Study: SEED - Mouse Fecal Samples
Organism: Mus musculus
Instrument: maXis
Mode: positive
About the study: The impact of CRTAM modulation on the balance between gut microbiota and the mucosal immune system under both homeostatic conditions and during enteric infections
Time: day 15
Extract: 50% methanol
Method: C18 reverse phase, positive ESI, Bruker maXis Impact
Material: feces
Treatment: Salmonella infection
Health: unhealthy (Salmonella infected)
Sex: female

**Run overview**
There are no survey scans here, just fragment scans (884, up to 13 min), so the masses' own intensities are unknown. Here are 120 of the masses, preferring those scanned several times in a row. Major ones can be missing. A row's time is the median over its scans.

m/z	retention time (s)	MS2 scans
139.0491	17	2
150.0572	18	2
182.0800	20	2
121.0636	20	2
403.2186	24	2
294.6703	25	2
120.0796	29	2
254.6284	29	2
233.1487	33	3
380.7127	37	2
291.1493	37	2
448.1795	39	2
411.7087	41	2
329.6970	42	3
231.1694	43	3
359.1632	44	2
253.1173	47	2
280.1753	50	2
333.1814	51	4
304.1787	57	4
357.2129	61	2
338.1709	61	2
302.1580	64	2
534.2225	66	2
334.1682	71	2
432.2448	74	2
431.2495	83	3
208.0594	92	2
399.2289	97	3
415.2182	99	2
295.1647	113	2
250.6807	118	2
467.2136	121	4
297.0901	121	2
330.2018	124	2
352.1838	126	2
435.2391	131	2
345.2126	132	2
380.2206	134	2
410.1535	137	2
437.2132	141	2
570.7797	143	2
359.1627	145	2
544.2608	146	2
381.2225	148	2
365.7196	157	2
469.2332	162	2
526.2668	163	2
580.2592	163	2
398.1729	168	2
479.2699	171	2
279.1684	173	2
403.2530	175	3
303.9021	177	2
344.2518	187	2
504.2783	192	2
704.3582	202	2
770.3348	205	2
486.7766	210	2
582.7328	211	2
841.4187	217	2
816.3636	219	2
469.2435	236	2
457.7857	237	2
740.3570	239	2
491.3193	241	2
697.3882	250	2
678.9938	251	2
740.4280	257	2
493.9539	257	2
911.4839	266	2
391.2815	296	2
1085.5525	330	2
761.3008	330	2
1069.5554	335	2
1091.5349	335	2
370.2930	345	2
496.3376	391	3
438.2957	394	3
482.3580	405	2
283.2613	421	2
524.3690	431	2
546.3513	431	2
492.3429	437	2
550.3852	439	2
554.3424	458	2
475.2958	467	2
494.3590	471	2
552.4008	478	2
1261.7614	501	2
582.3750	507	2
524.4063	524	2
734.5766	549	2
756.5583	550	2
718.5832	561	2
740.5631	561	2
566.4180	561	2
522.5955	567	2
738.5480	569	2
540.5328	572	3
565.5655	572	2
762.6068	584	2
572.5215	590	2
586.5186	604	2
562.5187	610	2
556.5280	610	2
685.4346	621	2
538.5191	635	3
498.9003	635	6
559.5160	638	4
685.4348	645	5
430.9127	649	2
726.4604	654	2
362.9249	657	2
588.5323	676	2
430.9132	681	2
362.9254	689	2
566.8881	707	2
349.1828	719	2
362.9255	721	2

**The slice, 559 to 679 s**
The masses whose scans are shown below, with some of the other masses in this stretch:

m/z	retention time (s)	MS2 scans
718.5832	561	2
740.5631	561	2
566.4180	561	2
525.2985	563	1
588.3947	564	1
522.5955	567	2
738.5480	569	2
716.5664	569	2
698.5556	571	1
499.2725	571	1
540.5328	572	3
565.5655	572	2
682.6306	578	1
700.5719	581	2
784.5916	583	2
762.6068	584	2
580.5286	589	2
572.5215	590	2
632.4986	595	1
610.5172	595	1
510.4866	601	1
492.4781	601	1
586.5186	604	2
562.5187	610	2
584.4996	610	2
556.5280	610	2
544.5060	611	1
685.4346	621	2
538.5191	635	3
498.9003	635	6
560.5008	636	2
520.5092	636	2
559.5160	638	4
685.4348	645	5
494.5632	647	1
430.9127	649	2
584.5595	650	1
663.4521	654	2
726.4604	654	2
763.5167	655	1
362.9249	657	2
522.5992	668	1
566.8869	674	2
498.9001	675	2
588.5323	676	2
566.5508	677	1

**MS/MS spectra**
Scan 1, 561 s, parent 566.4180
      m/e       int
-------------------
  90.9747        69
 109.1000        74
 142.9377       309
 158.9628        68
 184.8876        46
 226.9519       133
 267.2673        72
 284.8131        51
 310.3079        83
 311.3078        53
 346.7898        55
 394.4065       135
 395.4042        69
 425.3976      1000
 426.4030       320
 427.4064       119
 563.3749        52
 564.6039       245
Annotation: LPE 24:0, C29H60NO7P, [M+H]+; lysophosphatidylethanolamine by its class-specific fragments. Branching and the place of the chain on the backbone are not determined.
Peak assignments: 425.3976 C27H53O3+; 310.3079 C20H40NO+; 267.2673 C18H35O+; 109.1000 C8H13+

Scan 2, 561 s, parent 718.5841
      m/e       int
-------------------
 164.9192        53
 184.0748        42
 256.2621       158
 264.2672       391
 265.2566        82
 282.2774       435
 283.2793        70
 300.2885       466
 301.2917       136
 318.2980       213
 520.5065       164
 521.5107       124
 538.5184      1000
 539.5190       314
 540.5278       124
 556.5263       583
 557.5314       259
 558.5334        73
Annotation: Ion formula C40H80NO9+; adduct and structure open. Estimated probability 1.00. Likely class: Fatty Acyls.
Peak assignments: 556.5263 C34H70NO4+; 540.5278 C34H70NO3+; 520.5065 C34H66NO2+; 318.2980 C18H40NO3+; 300.2885 C18H38NO2+; 282.2774 C18H36NO+; 264.2672 C18H34N+; 256.2621 C16H34NO+; 184.0748 C12H10NO+

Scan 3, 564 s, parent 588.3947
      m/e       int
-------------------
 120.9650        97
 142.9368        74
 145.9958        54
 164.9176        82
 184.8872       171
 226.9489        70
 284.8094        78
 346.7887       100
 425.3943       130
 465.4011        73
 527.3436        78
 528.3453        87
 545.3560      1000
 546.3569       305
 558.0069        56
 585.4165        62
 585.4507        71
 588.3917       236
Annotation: Tentatively the lipid LPE 24:0 (C29H60NO7P, [M+Na]+). Estimated probability 0.70.
Peak assignments: 588.3917 precursor; 545.3560 C27H55NaO7P+ (loss of C2H5N); 527.3436 C27H53NaO6P+ (loss of C2H7NO); 465.4011 C26H58O4P+; 425.3943 C27H53O3+; 145.9958 C2H6NNaO3P+

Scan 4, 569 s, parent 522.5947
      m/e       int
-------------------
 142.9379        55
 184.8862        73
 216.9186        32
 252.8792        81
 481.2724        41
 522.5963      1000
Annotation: Likely inorganic or metal-containing ion. Estimated probability 0.80.

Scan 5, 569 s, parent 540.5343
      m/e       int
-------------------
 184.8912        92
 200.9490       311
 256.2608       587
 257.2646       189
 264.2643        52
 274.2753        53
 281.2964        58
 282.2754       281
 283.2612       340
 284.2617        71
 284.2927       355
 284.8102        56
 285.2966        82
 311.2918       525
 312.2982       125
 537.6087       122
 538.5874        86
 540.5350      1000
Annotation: Candidate ion formulas, none certain: C34H70NO3+ 0.71. Top candidate: [M+H]+ of C34H69NO3. Assuming C34H70NO3+: assigned product ions: 311.2918 C20H39O2+, 284.2927 C18H38NO+, 283.2612 C18H35O2+, 282.2754 C18H36NO+, 264.2643 C18H34N+, 256.2608 C16H34NO+.

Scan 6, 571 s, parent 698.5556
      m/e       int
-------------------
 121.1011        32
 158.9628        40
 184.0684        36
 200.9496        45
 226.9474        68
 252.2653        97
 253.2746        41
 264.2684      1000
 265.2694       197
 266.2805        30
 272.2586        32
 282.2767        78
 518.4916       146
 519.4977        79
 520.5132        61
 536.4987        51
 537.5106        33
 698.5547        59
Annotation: hexosylceramide; HexCer 18:1;O2/16:1; C40H75NO8; [M+H]+. Double-bond positions are not determined.
Peak assignments: 698.5547 precursor; 536.4987 C34H66NO3+; 518.4916 C34H64NO2+; 282.2767 C18H36NO+; 252.2653 C17H34N+

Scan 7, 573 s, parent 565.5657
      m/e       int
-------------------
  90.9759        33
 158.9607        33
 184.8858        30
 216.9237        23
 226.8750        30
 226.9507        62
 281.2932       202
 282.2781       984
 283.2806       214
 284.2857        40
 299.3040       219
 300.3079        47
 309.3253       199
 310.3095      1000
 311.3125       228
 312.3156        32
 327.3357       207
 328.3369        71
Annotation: Likely N-[2-(hexadecanoylamino)ethyl]octadecanamide, CCCCCCCCCCCCCCCCCC(=O)NCCNC(=O)CCCCCCCCCCCCCCC or a close isomer (C36H72N2O2, [M+H]+). Estimated probability 0.73. Likely class: Fatty Acyls.
Peak assignments: 327.3357 C20H43N2O+; 310.3095 C20H40NO+; 309.3253 C20H41N2+; 299.3040 C18H39N2O+; 282.2781 C18H36NO+; 281.2932 C18H37N2+

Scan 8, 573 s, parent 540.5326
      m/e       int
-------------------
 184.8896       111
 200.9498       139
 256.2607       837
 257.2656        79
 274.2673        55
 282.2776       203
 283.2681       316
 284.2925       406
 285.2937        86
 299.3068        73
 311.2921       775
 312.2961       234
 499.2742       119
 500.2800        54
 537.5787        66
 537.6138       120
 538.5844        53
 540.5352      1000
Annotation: Candidate ion formulas, none certain: C34H70NO3+ 0.37.

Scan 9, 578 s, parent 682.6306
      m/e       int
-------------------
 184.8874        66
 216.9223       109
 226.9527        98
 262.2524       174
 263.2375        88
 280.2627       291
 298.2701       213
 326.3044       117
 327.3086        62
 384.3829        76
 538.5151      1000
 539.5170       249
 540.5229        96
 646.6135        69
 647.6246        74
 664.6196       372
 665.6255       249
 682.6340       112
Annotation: C42H84NO5+; most likely C42H83NO5 as [M+H]+. No structure assigned. Estimated probability 0.97. Likely class: Sphingolipids.
Peak assignments: 682.6340 precursor; 664.6196 C42H82NO4+ (loss of H2O); 538.5151 C34H68NO3+; 326.3044 C20H40NO2+; 298.2701 C18H36NO2+; 280.2627 C18H34NO+

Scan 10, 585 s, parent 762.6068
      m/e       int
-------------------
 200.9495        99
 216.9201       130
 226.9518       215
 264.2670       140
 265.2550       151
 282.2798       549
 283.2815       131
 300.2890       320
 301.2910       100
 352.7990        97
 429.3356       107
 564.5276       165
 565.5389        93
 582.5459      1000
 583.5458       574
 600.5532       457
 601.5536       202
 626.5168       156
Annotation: Ion formula C42H84NO10+; adduct and structure open. A better scan would help confirm this.

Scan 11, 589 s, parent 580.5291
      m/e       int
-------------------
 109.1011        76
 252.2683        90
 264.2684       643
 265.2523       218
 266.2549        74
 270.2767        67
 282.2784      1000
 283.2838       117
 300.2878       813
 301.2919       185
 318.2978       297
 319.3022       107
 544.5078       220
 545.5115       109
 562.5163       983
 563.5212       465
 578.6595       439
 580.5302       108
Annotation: C36H70NO4+; most likely C36H69NO4 as [M+H]+. No structure assigned. Estimated probability 0.98.
Peak assignments: 580.5302 precursor; 562.5163 C36H68NO3+ (loss of H2O); 318.2978 C18H40NO3+; 300.2878 C18H38NO2+; 282.2784 C18H36NO+; 270.2767 C17H36NO+; 109.1011 C8H13+

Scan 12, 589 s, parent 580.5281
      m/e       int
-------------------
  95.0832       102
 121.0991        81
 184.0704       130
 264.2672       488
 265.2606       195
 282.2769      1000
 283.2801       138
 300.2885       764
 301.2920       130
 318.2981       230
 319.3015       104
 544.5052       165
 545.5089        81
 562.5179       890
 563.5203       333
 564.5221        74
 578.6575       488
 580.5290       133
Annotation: C36H70NO4+; most likely C36H69NO4 as [M+H]+. No structure assigned. Estimated probability 0.96.
Peak assignments: 580.5290 precursor; 562.5179 C36H68NO3+ (loss of H2O); 544.5052 C36H66NO2+ (loss of 2 H2O); 318.2981 C18H40NO3+; 300.2885 C18H38NO2+; 282.2769 C18H36NO+; 264.2672 C18H34N+; 121.0991 C9H13+

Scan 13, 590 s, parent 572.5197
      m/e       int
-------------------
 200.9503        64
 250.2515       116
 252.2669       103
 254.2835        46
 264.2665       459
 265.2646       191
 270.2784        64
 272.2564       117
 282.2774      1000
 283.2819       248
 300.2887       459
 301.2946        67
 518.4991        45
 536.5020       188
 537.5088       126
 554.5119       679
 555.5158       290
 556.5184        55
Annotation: C34H70NO5+; most likely C34H69NO5 as [M+H]+. No structure assigned. Estimated probability 0.97.
Peak assignments: 554.5119 C34H68NO4+ (loss of H2O); 536.5020 C34H66NO3+ (loss of 2 H2O); 300.2887 C18H38NO2+; 282.2774 C18H36NO+; 272.2564 C16H34NO2+; 270.2784 C17H36NO+; 264.2665 C18H34N+; 254.2835 C17H36N+; 252.2669 C17H34N+; 250.2515 C17H32N+

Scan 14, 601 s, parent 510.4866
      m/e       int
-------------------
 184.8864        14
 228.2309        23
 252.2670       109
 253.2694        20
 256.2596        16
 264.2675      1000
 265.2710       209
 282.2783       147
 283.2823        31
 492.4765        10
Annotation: Cer 18:1;O2/14:0, C32H63NO3, [M+H]+; ceramide by its class-specific fragments. Double-bond positions are not determined.
Peak assignments: 282.2783 C18H36NO+; 264.2675 C18H34N+; 252.2670 C17H34N+

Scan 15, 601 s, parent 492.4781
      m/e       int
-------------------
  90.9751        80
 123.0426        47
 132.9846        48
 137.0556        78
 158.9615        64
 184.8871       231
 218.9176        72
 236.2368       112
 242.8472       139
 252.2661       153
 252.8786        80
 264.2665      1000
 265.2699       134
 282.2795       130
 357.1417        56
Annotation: Tentative composition C32H62NO2+. Another ion of the same compound would help confirm this. Estimated probability 0.76.
Peak assignments: 264.2665 C18H34N+; 252.2661 C17H34N+; 123.0426 C7H7O2+

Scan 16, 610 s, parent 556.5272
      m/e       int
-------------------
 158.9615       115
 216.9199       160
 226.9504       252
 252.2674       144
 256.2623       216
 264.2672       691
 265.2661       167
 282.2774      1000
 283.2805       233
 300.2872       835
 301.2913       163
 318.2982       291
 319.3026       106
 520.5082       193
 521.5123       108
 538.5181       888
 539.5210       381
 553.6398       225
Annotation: Likely the lipid Cer 34:0;O3 (C34H69NO4, [M+H]+). Estimated probability 0.78.
Peak assignments: 318.2982 C18H40NO3+; 300.2872 C18H38NO2+; 282.2774 C18H36NO+; 264.2672 C18H34N+; 256.2623 C16H34NO+; 252.2674 C17H34N+

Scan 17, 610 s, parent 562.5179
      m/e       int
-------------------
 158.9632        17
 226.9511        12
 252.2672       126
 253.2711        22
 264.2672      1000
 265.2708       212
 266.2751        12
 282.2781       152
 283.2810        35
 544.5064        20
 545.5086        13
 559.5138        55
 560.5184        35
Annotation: ceramide; Cer 18:1;O2/18:2; C36H67NO3; [M+H]+.
Peak assignments: 282.2781 C18H36NO+; 264.2672 C18H34N+; 252.2672 C17H34N+

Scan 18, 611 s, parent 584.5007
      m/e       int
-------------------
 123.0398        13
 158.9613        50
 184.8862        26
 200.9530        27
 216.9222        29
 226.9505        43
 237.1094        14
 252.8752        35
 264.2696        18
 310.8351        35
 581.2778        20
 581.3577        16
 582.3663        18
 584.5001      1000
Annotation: Elutes with scan 17, and together they fit one molecule, C36H67NO3, as [M+H]+ there and [M+Na]+ here. The ion is then C36H67NNaO3+.

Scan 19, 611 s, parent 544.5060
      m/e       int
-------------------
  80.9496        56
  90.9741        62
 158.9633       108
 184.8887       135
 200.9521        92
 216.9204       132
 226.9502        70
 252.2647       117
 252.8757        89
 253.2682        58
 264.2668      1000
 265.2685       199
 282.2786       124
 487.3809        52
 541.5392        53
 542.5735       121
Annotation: Cer 18:1;O2/18:2, C36H67NO3, [M+H-H2O]+; ceramide by its class-specific fragments.
Peak assignments: 264.2668 C18H34N+; 252.2647 C17H34N+

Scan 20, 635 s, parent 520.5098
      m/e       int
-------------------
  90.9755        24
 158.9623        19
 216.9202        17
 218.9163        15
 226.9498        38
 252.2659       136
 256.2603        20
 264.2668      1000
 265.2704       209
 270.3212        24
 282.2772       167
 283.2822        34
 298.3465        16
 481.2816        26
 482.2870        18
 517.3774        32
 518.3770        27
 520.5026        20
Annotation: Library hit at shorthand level: Cer 18:1;O2/16:0 | C34H67NO3 | [M+H-H2O]+. Compound class: ceramide.
Peak assignments: 520.5026 precursor; 282.2772 C18H36NO+; 264.2668 C18H34N+; 256.2603 C16H34NO+; 252.2659 C17H34N+

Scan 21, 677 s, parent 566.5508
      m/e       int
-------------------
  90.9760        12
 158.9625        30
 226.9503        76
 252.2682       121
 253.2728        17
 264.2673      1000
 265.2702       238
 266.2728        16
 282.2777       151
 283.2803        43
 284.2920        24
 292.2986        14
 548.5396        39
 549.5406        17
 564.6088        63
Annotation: Level 3: Cer 18:1;O2/18:0 | C36H71NO3 | [M+H]+.
Peak assignments: 282.2777 C18H36NO+; 264.2673 C18H34N+

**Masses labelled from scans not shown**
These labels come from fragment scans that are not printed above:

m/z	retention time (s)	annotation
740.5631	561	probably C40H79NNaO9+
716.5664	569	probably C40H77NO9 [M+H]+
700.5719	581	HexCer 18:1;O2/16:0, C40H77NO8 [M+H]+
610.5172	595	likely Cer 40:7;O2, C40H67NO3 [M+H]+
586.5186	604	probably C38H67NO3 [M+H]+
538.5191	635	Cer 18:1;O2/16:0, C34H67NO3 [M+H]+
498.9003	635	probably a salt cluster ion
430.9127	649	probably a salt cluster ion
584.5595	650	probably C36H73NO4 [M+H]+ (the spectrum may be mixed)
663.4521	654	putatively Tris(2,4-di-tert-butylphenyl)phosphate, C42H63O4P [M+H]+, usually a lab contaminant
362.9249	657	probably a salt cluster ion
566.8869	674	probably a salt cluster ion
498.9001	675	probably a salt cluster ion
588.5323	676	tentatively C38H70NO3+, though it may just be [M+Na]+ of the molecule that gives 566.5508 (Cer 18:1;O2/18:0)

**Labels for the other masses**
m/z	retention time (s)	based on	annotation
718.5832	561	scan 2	C40H80NO9+
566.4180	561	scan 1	LPE 24:0, C29H60NO7P [M+H]+
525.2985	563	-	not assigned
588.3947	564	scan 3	tentatively LPE 24:0, C29H60NO7P [M+Na]+
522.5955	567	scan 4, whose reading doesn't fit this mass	not assigned
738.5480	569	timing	probably [M+Na]+ of the molecule that gives 716.5664 (C40H77NO9)
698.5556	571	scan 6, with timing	HexCer 18:1;O2/16:1, C40H75NO8 [M+H]+, though it may just be [M+H-H2O]+ of the molecule that gives 716.5664 (C40H77NO9)
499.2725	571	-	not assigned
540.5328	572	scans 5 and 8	not assigned
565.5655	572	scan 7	likely N-[2-(hexadecanoylamino)ethyl]octadecanamide or an isomer, C36H72N2O2 [M+H]+, usually a lab contaminant
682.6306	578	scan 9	probably C42H83NO5 [M+H]+
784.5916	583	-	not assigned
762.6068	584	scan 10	probably C42H84NO10+
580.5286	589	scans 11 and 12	probably C36H69NO4 [M+H]+
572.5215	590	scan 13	probably C34H69NO5 [M+H]+
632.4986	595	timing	probably [M+Na]+ of the molecule that gives 610.5172 (likely Cer 40:7;O2)
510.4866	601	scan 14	Cer 18:1;O2/14:0, C32H63NO3 [M+H]+
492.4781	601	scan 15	tentatively C32H62NO2+
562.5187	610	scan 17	Cer 18:1;O2/18:2, C36H67NO3 [M+H]+
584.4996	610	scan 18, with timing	probably [M+Na]+ of the molecule that gives 562.5187 (Cer 18:1;O2/18:2)
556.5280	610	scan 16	likely Cer 34:0;O3, C34H69NO4 [M+H]+
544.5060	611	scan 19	Cer 18:1;O2/18:2, C36H67NO3 [M+H-H2O]+
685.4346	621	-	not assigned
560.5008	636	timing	probably [M+Na]+ of the molecule that gives 538.5191 (Cer 18:1;O2/16:0)
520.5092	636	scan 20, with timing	probably [M+H-H2O]+ of the molecule that gives 538.5191 (Cer 18:1;O2/16:0)
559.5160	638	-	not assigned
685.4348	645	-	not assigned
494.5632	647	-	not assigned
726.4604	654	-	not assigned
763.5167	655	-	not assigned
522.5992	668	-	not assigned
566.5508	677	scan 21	Cer 18:1;O2/18:0, C36H71NO3 [M+H]+

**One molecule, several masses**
- At 569 s, 2 masses probably come from one molecule, C40H77NO9: 716.5664 [M+H]+ and 738.5480 [M+Na]+.
- At 595 s, 2 masses probably come from one molecule, likely Cer 40:7;O2 (C40H67NO3): 610.5172 [M+H]+ and 632.4986 [M+Na]+.
- At 610 s, 2 masses probably come from one molecule, Cer 18:1;O2/18:2 (C36H67NO3): 562.5187 [M+H]+ and 584.4996 [M+Na]+.
- At 635 s, 3 masses probably come from one molecule, Cer 18:1;O2/16:0 (C34H67NO3): 538.5191 [M+H]+, 560.5008 [M+Na]+ and 520.5092 [M+H-H2O]+.